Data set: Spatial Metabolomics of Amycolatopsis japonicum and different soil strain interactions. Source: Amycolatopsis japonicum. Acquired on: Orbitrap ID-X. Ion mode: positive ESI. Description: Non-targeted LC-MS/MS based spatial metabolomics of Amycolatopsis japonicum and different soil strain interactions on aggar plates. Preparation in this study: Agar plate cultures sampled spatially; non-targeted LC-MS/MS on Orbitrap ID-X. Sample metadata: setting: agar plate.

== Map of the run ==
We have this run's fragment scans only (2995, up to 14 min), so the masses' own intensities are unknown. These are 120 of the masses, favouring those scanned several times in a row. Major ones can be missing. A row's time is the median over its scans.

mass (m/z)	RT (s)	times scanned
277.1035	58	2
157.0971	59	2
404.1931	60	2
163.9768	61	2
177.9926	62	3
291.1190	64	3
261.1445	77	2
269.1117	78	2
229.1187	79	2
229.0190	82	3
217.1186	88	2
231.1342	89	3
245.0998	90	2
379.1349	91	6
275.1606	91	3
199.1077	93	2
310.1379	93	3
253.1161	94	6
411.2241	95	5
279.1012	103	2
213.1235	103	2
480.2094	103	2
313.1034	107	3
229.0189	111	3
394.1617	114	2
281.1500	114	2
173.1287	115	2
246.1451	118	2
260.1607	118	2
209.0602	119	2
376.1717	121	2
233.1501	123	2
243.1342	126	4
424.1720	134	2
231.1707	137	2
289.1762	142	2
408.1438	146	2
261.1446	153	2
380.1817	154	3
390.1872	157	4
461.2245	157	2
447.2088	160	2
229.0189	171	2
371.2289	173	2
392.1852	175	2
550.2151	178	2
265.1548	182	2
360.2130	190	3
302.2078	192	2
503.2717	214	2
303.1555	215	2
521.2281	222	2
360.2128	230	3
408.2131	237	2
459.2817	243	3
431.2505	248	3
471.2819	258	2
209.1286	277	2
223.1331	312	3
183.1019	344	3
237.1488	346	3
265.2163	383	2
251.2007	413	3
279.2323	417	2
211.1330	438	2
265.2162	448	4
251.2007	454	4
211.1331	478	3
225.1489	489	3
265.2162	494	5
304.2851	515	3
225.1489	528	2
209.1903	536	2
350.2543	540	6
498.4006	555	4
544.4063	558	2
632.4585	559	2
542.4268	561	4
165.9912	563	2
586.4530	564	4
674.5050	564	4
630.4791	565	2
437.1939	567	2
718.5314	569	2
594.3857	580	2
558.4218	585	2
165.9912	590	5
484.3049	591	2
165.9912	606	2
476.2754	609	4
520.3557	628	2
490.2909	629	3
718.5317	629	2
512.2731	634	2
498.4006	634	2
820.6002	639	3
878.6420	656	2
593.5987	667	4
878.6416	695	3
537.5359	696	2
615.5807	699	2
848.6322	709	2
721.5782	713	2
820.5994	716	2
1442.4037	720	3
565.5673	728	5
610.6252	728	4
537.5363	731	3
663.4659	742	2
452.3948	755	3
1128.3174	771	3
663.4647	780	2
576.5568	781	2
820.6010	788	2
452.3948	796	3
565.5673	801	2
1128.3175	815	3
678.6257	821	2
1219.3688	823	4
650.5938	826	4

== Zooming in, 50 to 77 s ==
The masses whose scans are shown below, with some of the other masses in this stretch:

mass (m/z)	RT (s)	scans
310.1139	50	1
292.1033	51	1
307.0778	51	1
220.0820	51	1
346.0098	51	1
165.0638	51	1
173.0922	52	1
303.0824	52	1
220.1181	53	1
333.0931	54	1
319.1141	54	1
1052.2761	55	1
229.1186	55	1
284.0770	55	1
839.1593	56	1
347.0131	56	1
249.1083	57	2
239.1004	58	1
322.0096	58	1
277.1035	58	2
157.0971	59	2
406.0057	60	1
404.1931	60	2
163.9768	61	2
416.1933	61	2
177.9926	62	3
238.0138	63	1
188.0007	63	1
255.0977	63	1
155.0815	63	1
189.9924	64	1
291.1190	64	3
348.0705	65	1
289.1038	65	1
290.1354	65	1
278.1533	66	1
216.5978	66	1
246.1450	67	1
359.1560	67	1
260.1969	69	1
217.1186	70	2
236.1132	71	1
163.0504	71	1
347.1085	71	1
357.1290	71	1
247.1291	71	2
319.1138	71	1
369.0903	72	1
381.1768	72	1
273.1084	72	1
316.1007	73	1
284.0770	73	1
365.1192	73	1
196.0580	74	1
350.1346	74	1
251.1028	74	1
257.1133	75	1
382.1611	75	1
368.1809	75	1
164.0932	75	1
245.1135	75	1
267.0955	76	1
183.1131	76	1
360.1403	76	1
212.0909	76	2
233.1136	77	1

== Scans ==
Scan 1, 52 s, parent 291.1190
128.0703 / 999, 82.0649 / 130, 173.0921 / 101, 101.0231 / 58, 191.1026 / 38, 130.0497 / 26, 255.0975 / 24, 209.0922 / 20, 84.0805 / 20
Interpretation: Ion formula C11H19N2O7+; adduct and structure open. Estimated probability 1.00. Likely class: Carboxylic acids and derivatives.
Peak assignments: 82.0649 C5H8N+ | 101.0231 C4H5O3+ | 128.0703 C6H10NO2+ | 173.0921 C7H13N2O3+

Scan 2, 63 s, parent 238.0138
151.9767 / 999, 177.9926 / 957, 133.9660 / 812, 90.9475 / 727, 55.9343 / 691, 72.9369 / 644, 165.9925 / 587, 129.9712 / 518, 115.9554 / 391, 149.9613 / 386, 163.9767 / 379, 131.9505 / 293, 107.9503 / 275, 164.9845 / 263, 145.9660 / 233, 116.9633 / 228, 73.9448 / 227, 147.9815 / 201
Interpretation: Reads as inorganic or metal-containing ion. Estimated probability 0.80.

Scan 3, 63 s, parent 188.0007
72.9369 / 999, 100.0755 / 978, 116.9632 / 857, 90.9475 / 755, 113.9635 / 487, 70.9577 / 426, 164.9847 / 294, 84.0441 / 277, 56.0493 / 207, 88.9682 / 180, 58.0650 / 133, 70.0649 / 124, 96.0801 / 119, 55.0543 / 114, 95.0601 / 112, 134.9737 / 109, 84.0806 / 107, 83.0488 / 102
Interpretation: Reads as iron adduct ion (FeC5H10NO3+). Estimated probability 0.87.

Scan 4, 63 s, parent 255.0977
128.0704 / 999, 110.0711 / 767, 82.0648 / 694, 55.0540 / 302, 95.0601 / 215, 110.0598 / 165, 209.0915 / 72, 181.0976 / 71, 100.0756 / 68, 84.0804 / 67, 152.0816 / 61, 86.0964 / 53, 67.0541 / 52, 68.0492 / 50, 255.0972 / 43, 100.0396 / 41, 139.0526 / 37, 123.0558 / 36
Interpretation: Tentative composition C11H15N2O5+. This scan alone may not settle the call. Estimated probability 0.86.
Peak assignments: 55.0540 C4H7+ | 67.0541 C5H7+ | 68.0492 C4H6N+ | 82.0648 C5H8N+ | 84.0804 C5H10N+ | 86.0964 C5H12N+ | 95.0601 C5H7N2+ | 100.0396 C4H6NO2+ | 100.0756 C5H10NO+ | 110.0598 C6H8NO+ | 128.0704 C6H10NO2+ | 181.0976 C9H13N2O2+ | 209.0915 C10H13N2O3+ | 255.0972 C11H15N2O5+ precursor

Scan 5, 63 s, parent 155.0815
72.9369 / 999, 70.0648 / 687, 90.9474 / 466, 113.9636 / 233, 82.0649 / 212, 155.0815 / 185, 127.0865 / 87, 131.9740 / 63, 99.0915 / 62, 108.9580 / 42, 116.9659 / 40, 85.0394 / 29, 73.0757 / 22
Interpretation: Tentative composition C7H11N2O2+. Some main peaks are unassigned, so the spectrum may be mixed.

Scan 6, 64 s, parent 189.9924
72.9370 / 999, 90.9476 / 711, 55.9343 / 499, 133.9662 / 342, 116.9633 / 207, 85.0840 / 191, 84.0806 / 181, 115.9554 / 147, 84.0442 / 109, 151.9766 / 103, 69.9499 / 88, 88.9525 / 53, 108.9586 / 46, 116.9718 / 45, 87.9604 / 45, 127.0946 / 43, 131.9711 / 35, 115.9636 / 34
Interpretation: Reads as inorganic or metal-containing ion. Estimated probability 0.80.

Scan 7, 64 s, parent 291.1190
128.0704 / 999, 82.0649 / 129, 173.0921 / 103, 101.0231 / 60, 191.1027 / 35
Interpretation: [M+H]+ of C11H18N2O7; best candidate, uncertain: N-succinyl-LL-2,6-diaminopimelic acid, NC(CCCC(NC(=O)CCC(=O)O)C(=O)O)C(=O)O. Estimated probability 0.68. Likely class: Carboxylic acids and derivatives.
Chance of each structure for C11H18N2O7 [M+H]+: N-succinyl-LL-2,6-diaminopimelic acid, NC(CCCC(NC(=O)CCC(=O)O)C(=O)O)C(=O)O 0.68 | not listed 0.32
Peak assignments: 82.0649 C5H8N+ | 101.0231 C4H5O3+ | 128.0704 C6H10NO2+ | 173.0921 C7H13N2O3+

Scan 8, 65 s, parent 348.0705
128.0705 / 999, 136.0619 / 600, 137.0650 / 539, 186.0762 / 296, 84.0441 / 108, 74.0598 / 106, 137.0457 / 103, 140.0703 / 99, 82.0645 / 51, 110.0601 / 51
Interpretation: Tentatively adenosine 5'-monophosphate, Nc1ncnc2c1ncn2C1OC(COP(=O)(O)O)C(O)C1O or a related isomer (C10H14N5O7P, [M+H]+). Estimated probability 0.65.
Chance of each structure for C10H14N5O7P [M+H]+: adenosine 5'-monophosphate, Nc1ncnc2c1ncn2C1OC(COP(=O)(O)O)C(O)C1O 0.21 | 3'-AMP, Nc1ncnc2c1ncn2C1OC(CO)C(OP(=O)(O)O)C1O 0.07 | 2'-Adenylic acid, Nc1ncnc2c1ncn2C1OC(CO)C(O)C1OP(=O)(O)O 0.07 | Nc1ncnc2c1ncn2C1OC(C(O)P(=O)(O)O)C(O)C1O 0.04 | Nc1ncnc2c1ncn2C1(O)OCC(OCP(=O)(O)O)C1O 0.04 | not listed 0.57
Peak assignments: 74.0598 C3H8NO+ | 82.0645 C5H8N+ | 84.0441 C4H6NO+ | 110.0601 C6H8NO+ | 128.0705 C6H10NO2+ | 136.0619 C5H6N5+ | 137.0457 C5H5N4O+ | 186.0762 C8H12NO4+

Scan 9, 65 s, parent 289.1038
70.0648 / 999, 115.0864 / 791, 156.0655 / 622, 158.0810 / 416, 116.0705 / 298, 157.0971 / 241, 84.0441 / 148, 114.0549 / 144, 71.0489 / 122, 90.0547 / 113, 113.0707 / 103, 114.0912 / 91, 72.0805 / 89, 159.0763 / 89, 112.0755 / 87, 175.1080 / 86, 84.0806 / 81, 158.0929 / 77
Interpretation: Losses from the precursor: C6H8O6 to 113.0707. Tentative formulas, best first: C11H17N2O7+, score 0.63. The first would be C11H16N2O7 as [M+H]+. Assuming C11H17N2O7+: peaks explained: 175.1080 C7H15N2O3+, 159.0763 C6H11N2O3+, 158.0810 C7H12NO3+, 157.0971 C7H13N2O2+, 156.0655 C7H10NO3+, 116.0705 C5H10NO2+, 115.0864 C5H11N2O+, 114.0912 C6H12NO+, 114.0549 C5H8NO2+, 113.0707 C5H9N2O+, 112.0755 C6H10NO+, 90.0547 C3H8NO2+, 84.0806 C5H10N+, 84.0441 C4H6NO+, 72.0805 C4H10N+, 71.0489 C4H7O+, 70.0648 C4H8N+.

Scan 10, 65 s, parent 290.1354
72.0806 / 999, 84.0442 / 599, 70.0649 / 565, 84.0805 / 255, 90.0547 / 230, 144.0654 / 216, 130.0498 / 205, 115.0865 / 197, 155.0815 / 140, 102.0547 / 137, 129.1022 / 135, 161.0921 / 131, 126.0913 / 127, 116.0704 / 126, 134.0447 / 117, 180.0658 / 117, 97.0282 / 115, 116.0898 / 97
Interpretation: Losses from the precursor: C5H7NO3 to 161.0921. Low-mass fragments fit 161.0921 C6H13N2O3+, 155.0815 C7H11N2O2+, 144.0654 C6H10NO3+, 130.0498 C5H8NO3+, 129.1022 C6H13N2O+, 126.0913 C7H12NO+, 116.0704 C5H10NO2+, 115.0865 C5H11N2O+, 102.0547 C4H8NO2+, 97.0282 C5H5O2+, 90.0547 C3H8NO2+, 84.0805 C5H10N+, 84.0442 C4H6NO+, 72.0806 C4H10N+, 70.0649 C4H8N+. Tentative formulas, best first: C11H20N3O6+, score 0.22.

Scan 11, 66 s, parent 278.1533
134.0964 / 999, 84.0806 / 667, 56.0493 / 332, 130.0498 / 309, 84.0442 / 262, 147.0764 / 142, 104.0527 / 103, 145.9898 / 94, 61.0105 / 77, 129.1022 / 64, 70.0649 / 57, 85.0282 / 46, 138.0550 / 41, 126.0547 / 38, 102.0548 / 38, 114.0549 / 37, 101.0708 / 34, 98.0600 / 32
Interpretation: Low-mass fragments fit 147.0764 C5H11N2O3+, 134.0964 C9H12N+, 130.0498 C5H8NO3+, 129.1022 C6H13N2O+, 84.0806 C5H10N+, 84.0442 C4H6NO+, 70.0649 C4H8N+, 56.0493 C3H6N+. Tentative formulas, best first: C11H24N3O3S+, score 0.38; C19H20NO+, score 0.08.

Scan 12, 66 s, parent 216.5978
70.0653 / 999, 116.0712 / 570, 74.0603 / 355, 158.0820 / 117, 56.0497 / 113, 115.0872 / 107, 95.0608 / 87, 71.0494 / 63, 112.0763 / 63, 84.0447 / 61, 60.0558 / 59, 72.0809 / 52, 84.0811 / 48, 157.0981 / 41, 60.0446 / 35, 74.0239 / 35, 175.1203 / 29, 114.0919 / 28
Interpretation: No confident match or formula.

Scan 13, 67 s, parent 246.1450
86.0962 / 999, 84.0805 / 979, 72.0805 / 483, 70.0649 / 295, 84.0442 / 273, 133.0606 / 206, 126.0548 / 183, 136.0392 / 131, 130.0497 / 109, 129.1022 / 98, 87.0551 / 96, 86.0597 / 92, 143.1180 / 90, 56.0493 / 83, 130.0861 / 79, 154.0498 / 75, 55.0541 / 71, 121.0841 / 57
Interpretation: Likely formula C10H19N3O4 ([M+H]+, ion C10H20N3O4+). Estimated probability 0.98.
Peak assignments: 55.0541 C4H7+ | 56.0493 C3H6N+ | 70.0649 C4H8N+ | 72.0805 C4H10N+ | 84.0442 C4H6NO+ | 84.0805 C5H10N+ | 86.0597 C4H8NO+ | 86.0962 C5H12N+ | 87.0551 C3H7N2O+ | 126.0548 C6H8NO2+ | 129.1022 C6H13N2O+ | 130.0497 C5H8NO3+ | 130.0861 C6H12NO2+ | 133.0606 C4H9N2O3+ | 136.0392 C7H6NO2+ | 143.1180 C7H15N2O+ | 154.0498 C7H8NO3+

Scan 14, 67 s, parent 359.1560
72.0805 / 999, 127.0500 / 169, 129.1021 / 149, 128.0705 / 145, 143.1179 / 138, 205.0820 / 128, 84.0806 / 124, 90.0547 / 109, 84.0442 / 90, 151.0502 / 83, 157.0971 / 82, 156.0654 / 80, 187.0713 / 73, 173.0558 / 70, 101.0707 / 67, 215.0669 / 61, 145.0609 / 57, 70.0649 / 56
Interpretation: Tentative composition C14H23N4O7+. Estimated probability 0.57.
Peak assignments: 70.0649 C4H8N+ | 72.0805 C4H10N+ | 84.0442 C4H6NO+ | 84.0806 C5H10N+ | 90.0547 C3H8NO2+ | 101.0707 C4H9N2O+ | 127.0500 C5H7N2O2+ | 128.0705 C6H10NO2+ | 129.1021 C6H13N2O+ | 143.1179 C7H15N2O+ | 145.0609 C5H9N2O3+ | 151.0502 C7H7N2O2+ | 156.0654 C7H10NO3+ | 157.0971 C7H13N2O2+ | 173.0558 C6H9N2O4+ | 187.0713 C7H11N2O4+ | 205.0820 C7H13N2O5+ | 215.0669 C8H11N2O5+

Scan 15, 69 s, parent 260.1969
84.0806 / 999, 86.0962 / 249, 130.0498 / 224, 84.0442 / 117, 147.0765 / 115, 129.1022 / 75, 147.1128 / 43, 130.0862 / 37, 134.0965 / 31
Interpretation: Likely formula C12H25N3O3 ([M+H]+, ion C12H26N3O3+). Estimated probability 1.00. Likely class: Carboxylic acids and derivatives.
Chance of each structure for C12H25N3O3 [M+H]+: Lysyl-Isoleucine, CCC(C)C(NC(=O)C(N)CCCCN)C(=O)O 0.09 | isoleucyl-lysine, CCC(C)C(N)C(=O)NC(CCCCN)C(=O)O 0.05 | H-Lys-Leu-OH, CC(C)CC(NC(=O)C(N)CCCCN)C(=O)O 0.05 | 6-amino-2-(2-aminohexanoylamino)hexanoic acid, CCCCC(N)C(=O)NC(CCCCN)C(=O)O 0.03 | not listed 0.78
Peak assignments: 84.0442 C4H6NO+ | 84.0806 C5H10N+ | 86.0962 C5H12N+ | 129.1022 C6H13N2O+ | 130.0498 C5H8NO3+ | 147.0765 C5H11N2O3+ | 147.1128 C6H15N2O2+

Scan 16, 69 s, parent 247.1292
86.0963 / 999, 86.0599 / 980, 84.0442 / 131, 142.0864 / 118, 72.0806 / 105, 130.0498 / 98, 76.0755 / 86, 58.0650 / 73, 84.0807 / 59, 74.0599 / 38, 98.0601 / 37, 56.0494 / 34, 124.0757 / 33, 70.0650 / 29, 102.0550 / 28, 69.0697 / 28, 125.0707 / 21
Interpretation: Likely formula C10H18N2O5 ([M+H]+, ion C10H19N2O5+). Estimated probability 0.99. Likely class: Carboxylic acids and derivatives.
Chance of each structure for C10H18N2O5 [M+H]+: CC(=O)NCCCC(=O)NC(C(=O)O)C(C)O (in silico) 0.19 | not listed 0.81
Peak assignments: 58.0650 C3H8N+ | 72.0806 C4H10N+ | 76.0755 C3H10NO+ | 84.0442 C4H6NO+ | 84.0807 C5H10N+ | 86.0599 C4H8NO+ | 86.0963 C5H12N+ | 130.0498 C5H8NO3+ | 142.0864 C7H12NO2+

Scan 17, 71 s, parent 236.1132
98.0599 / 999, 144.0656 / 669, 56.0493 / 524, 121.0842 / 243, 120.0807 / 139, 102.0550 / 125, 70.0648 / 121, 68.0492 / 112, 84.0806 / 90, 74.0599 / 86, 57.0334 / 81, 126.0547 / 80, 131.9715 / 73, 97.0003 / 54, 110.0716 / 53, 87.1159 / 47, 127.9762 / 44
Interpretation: Tentative composition C9H18NO6+. Estimated probability 0.87.
Chance of each structure for C9H17NO6 [M+H]+: 2-amino-4,5,6-trihydroxy-3-(1-oxopropan-2-yloxy)hexanal, CC(C=O)OC(C(N)C=O)C(O)C(O)CO 0.16 | CCC(=O)NC1C(O)OC(CO)C(O)C1O 0.11 | not listed 0.73
Peak assignments: 56.0493 C3H6N+ | 57.0334 C3H5O+ | 68.0492 C4H6N+ | 70.0648 C4H8N+ | 74.0599 C3H8NO+ | 84.0806 C5H10N+ | 87.1159 C6H15+ | 98.0599 C5H8NO+ | 102.0550 C4H8NO2+ | 120.0807 C8H10N+ | 126.0547 C6H8NO2+ | 144.0656 C6H10NO3+

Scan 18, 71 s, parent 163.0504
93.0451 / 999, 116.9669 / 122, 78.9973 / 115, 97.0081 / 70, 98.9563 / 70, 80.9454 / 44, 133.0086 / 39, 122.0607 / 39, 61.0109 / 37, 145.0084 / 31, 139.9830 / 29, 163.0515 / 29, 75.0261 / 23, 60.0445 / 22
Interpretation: Tentative composition C8H7N2O2+. Estimated probability 0.81.
Peak assignments: 93.0451 C5H5N2+ | 163.0515 C8H7N2O2+ precursor

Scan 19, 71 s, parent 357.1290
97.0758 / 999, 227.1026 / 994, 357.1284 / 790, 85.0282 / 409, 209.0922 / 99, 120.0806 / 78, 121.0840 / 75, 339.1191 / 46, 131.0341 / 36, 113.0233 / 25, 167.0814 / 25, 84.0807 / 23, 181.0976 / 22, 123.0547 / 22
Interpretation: Tentative formulas, best first: C15H21N2O8+, score 0.70. The first would be C15H20N2O8 as [M+H]+. Assuming C15H21N2O8+: assigned product ions: 339.1191 C15H19N2O7+, 227.1026 C10H15N2O4+, 209.0922 C10H13N2O3+, 120.0806 C8H10N+, 97.0758 C5H9N2+, 85.0282 C4H5O2+.

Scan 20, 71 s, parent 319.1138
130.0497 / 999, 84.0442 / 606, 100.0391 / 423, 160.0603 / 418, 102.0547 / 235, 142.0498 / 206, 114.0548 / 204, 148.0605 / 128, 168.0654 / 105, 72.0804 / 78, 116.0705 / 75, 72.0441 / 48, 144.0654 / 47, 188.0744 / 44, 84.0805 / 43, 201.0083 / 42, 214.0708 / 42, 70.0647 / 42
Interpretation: Likely formula C12H18N2O8 ([M+H]+, ion C12H19N2O8+). Estimated probability 0.97. Likely class: Carboxylic acids and derivatives.
Chance of each structure for C12H18N2O8 [M+H]+: CC(=O)NC(CCC(=O)NC(CCC(=O)O)C(=O)O)C(=O)O (in silico) 0.15 | CC(=O)NC(CCC(=O)O)C(=O)NC(CCC(=O)O)C(=O)O 0.07 | not listed 0.78
Peak assignments: 70.0647 C4H8N+ | 72.0441 C3H6NO+ | 72.0804 C4H10N+ | 84.0442 C4H6NO+ | 84.0805 C5H10N+ | 100.0391 C4H6NO2+ | 102.0547 C4H8NO2+ | 114.0548 C5H8NO2+ | 116.0705 C5H10NO2+ | 130.0497 C5H8NO3+ | 142.0498 C6H8NO3+ | 144.0654 C6H10NO3+ | 148.0605 C5H10NO4+ | 160.0603 C6H10NO4+ | 168.0654 C8H10NO3+ | 214.0708 C9H12NO5+

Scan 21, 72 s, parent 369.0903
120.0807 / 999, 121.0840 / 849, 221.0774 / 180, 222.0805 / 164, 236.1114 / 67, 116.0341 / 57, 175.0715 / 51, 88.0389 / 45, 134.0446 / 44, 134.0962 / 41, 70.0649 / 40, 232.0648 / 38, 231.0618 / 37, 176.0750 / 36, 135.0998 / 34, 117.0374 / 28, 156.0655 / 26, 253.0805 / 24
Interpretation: Low-mass fragments fit 120.0807 C8H10N+, 116.0341 C4H6NO3+.

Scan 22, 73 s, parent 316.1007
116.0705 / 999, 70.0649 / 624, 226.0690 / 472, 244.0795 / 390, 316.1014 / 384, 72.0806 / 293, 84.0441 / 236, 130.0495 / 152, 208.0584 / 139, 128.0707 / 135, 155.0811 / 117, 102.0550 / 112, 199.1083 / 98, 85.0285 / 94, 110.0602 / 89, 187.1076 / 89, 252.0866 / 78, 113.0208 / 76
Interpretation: Tentatively N-Acetylmuramic Acid, CC(=O)NC1C(O)OC(CO)C(O)C1OC(C)C(=O)O or a related isomer (C11H19NO8, [M+Na]+). Estimated probability 0.68.
Chance of each structure for C11H19NO8 [M+Na]+: N-Acetylmuramic Acid, CC(=O)NC1C(O)OC(CO)C(O)C1OC(C)C(=O)O 0.25 | not listed 0.75
Peak assignments: 70.0649 C4H8N+ | 72.0806 C4H10N+ | 84.0441 C4H6NO+ | 85.0285 C4H5O2+ | 102.0550 C4H8NO2+ | 110.0602 C6H8NO+ | 113.0208 C3H6NaO3+ | 116.0705 C5H10NO2+ | 128.0707 C6H10NO2+ | 130.0495 C5H8NO3+ | 208.0584 C8H11NNaO4+ | 226.0690 C8H13NNaO5+ | 244.0795 C8H15NNaO6+ | 316.1014 C11H19NNaO8+ precursor

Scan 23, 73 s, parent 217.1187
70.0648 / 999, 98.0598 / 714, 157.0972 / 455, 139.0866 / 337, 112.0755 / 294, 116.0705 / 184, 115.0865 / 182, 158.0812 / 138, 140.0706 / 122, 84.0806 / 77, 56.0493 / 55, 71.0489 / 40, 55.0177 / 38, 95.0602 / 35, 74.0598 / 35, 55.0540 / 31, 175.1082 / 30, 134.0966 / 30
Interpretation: Likely formula C9H16N2O4 ([M+H]+, ion C9H17N2O4+). Estimated probability 0.99. Likely class: Carboxylic acids and derivatives.
Chance of each structure for C9H16N2O4 [M+H]+: 2,5-Bis(acetylamino)pentanoic acid, CC(=O)NCCCC(NC(C)=O)C(=O)O 0.36 | 5-amino-2-(diacetylamino)pentanoic acid, CC(=O)N(C(C)=O)C(CCCN)C(=O)O 0.03 | not listed 0.61
Peak assignments: 56.0493 C3H6N+ | 70.0648 C4H8N+ | 84.0806 C5H10N+ | 98.0598 C5H8NO+ | 112.0755 C6H10NO+ | 115.0865 C5H11N2O+ | 116.0705 C5H10NO2+ | 139.0866 C7H11N2O+ | 140.0706 C7H10NO2+ | 157.0972 C7H13N2O2+ | 158.0812 C7H12NO3+

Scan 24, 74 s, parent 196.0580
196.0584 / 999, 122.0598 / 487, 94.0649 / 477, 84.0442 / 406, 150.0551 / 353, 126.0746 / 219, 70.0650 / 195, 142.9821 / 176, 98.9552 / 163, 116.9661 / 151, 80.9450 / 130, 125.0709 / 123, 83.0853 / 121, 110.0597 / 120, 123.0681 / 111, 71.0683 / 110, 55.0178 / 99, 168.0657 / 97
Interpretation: Tentative composition C7H11NNaO4+. This ion alone may not settle the call. Estimated probability 0.88.
Peak assignments: 55.0178 C3H3O+ | 70.0650 C4H8N+ | 83.0853 C6H11+ | 84.0442 C4H6NO+ | 94.0649 C6H8N+ | 110.0597 C6H8NO+ | 122.0598 C7H8NO+ | 196.0584 C7H11NNaO4+ precursor

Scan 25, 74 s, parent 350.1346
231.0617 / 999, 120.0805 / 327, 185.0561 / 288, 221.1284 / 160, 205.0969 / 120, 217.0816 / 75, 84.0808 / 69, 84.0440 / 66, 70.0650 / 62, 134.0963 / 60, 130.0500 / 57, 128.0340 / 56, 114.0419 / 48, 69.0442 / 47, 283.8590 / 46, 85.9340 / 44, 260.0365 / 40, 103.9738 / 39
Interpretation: Tentative composition C16H20N3O6+. Estimated probability 0.75.
Peak assignments: 69.0442 C3H5N2+ | 70.0650 C4H8N+ | 84.0440 C4H6NO+ | 84.0808 C5H10N+ | 120.0805 C8H10N+ | 128.0340 C5H6NO3+ | 130.0500 C5H8NO3+ | 134.0963 C9H12N+ | 185.0561 C7H9N2O4+ | 205.0969 C11H13N2O2+ | 217.0816 C8H13N2O5+ | 221.1284 C12H17N2O2+ | 231.0617 C8H11N2O6+

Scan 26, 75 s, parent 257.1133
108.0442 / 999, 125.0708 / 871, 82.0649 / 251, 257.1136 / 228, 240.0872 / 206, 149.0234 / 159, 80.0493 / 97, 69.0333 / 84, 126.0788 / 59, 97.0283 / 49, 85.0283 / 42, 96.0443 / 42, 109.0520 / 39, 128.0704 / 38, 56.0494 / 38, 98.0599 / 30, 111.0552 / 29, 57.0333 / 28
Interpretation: [M+H]+ of C11H16N2O5; best candidate, uncertain: 1-(beta-Ribofuranosyl)-1,4-dihydronicotinamide, NC(=O)C1=CN(C2OC(CO)C(O)C2O)C=CC1. Estimated probability 0.52.
Chance of each structure for C11H16N2O5 [M+H]+: 1-(beta-Ribofuranosyl)-1,4-dihydronicotinamide, NC(=O)C1=CN(C2OC(CO)C(O)C2O)C=CC1 0.52 | not listed 0.48
Peak assignments: 69.0333 C4H5O+ | 80.0493 C5H6N+ | 82.0649 C5H8N+ | 85.0283 C4H5O2+ | 96.0443 C5H6NO+ | 97.0283 C5H5O2+ | 108.0442 C6H6NO+ | 125.0708 C6H9N2O+ | 149.0234 C8H5O3+ | 240.0872 C11H14NO5+ | 257.1136 C11H17N2O5+ precursor

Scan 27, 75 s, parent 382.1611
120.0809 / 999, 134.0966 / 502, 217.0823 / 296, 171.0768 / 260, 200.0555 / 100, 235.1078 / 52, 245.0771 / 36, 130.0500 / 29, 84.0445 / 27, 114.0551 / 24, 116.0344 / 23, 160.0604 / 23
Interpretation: Likely formula C17H23N3O7 ([M+H]+, ion C17H24N3O7+). Estimated probability 0.99. Likely class: Carboxylic acids and derivatives.
Chance of each structure for C17H23N3O7 [M+H]+: Phe-Glu-Ser, NC(Cc1ccccc1)C(=O)NC(CCC(=O)O)C(=O)NC(CO)C(=O)O 0.07 | Phe-Ser-Glu, NC(Cc1ccccc1)C(=O)NC(CO)C(=O)NC(CCC(=O)O)C(=O)O 0.06 | NC(Cc1ccccc1)C(=O)NC(CNC(CCC(=O)O)C(=O)O)C(=O)O (in silico) 0.04 | not listed 0.83
Peak assignments: 120.0809 C8H10N+ | 134.0966 C9H12N+ | 171.0768 C7H11N2O3+ | 200.0555 C8H10NO5+ | 217.0823 C8H13N2O5+ | 235.1078 C12H15N2O3+

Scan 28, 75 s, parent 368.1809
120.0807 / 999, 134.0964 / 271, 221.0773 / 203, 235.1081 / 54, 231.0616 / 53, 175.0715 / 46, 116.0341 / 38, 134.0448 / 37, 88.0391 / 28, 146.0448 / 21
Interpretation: Low-mass fragments fit 134.0964 C9H12N+, 120.0807 C8H10N+. Tentative formulas, best first: C17H26N3O6+, score 0.14.

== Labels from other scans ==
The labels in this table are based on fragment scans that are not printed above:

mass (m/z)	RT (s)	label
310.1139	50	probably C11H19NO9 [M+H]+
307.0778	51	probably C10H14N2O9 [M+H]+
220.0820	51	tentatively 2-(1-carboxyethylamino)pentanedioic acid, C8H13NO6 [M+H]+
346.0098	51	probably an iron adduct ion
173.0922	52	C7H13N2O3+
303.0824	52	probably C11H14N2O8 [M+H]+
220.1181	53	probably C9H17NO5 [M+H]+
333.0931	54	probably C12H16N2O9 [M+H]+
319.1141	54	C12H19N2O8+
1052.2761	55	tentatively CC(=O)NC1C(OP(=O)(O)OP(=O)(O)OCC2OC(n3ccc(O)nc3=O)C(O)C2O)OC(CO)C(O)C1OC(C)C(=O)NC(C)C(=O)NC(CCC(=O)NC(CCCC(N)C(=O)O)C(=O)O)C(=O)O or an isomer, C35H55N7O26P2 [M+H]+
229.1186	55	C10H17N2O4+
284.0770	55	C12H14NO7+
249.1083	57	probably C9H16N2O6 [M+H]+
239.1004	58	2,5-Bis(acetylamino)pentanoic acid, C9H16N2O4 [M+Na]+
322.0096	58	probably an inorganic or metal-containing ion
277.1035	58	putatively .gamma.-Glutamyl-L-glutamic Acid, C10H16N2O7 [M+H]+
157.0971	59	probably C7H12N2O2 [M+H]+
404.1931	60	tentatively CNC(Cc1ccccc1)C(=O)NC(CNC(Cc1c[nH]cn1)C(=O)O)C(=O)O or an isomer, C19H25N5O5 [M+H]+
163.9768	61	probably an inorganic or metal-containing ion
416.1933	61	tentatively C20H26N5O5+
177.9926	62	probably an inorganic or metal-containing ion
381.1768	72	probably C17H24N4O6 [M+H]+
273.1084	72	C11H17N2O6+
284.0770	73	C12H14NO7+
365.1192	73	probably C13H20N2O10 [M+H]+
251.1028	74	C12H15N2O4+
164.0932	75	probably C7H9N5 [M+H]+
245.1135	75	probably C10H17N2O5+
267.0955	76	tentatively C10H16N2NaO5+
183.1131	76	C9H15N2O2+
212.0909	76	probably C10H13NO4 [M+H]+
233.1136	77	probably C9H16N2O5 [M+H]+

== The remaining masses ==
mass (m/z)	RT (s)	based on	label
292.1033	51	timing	probably [M+H-H2O]+ of the molecule that gives 310.1139 (C11H19NO9)
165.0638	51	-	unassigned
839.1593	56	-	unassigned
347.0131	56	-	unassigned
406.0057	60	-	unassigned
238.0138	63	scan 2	probably an inorganic or metal-containing ion
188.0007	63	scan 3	probably an iron adduct ion
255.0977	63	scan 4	tentatively C11H15N2O5+
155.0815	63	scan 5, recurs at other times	tentatively C7H11N2O2+ (the spectrum may be mixed) (perhaps background, or a peak's tail)
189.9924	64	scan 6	probably an inorganic or metal-containing ion
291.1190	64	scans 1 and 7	tentatively N-succinyl-LL-2,6-diaminopimelic acid, C11H18N2O7 [M+H]+
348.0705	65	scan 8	tentatively adenosine 5'-monophosphate or an isomer, C10H14N5O7P [M+H]+
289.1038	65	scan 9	unassigned
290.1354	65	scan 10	unassigned
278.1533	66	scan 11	unassigned
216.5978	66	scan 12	unassigned
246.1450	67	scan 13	probably C10H19N3O4 [M+H]+
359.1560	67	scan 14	tentatively C14H23N4O7+
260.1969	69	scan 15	probably C12H25N3O3 [M+H]+
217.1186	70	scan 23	probably C9H16N2O4 [M+H]+
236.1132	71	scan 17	tentatively C9H18NO6+
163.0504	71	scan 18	tentatively C8H7N2O2+
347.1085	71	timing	probably [M+H-H2O]+ of the molecule that gives 365.1192 (C13H20N2O10)
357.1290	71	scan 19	unassigned
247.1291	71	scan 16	probably C10H18N2O5 [M+H]+
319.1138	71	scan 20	probably C12H18N2O8 [M+H]+
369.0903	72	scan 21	unassigned
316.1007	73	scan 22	tentatively N-Acetylmuramic Acid or an isomer, C11H19NO8 [M+Na]+
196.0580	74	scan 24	tentatively C7H11NNaO4+
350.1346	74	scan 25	tentatively C16H20N3O6+
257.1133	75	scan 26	tentatively 1-(beta-Ribofuranosyl)-1,4-dihydronicotinamide, C11H16N2O5 [M+H]+
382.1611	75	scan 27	probably C17H23N3O7 [M+H]+
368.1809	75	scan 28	unassigned
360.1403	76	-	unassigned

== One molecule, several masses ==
- At 50 s, 2 masses probably come from one molecule, C11H19NO9: 310.1139 [M+H]+ and 292.1033 [M+H-H2O]+.
- At 73 s, 2 masses probably come from one molecule, C13H20N2O10: 365.1192 [M+H]+ and 347.1085 [M+H-H2O]+.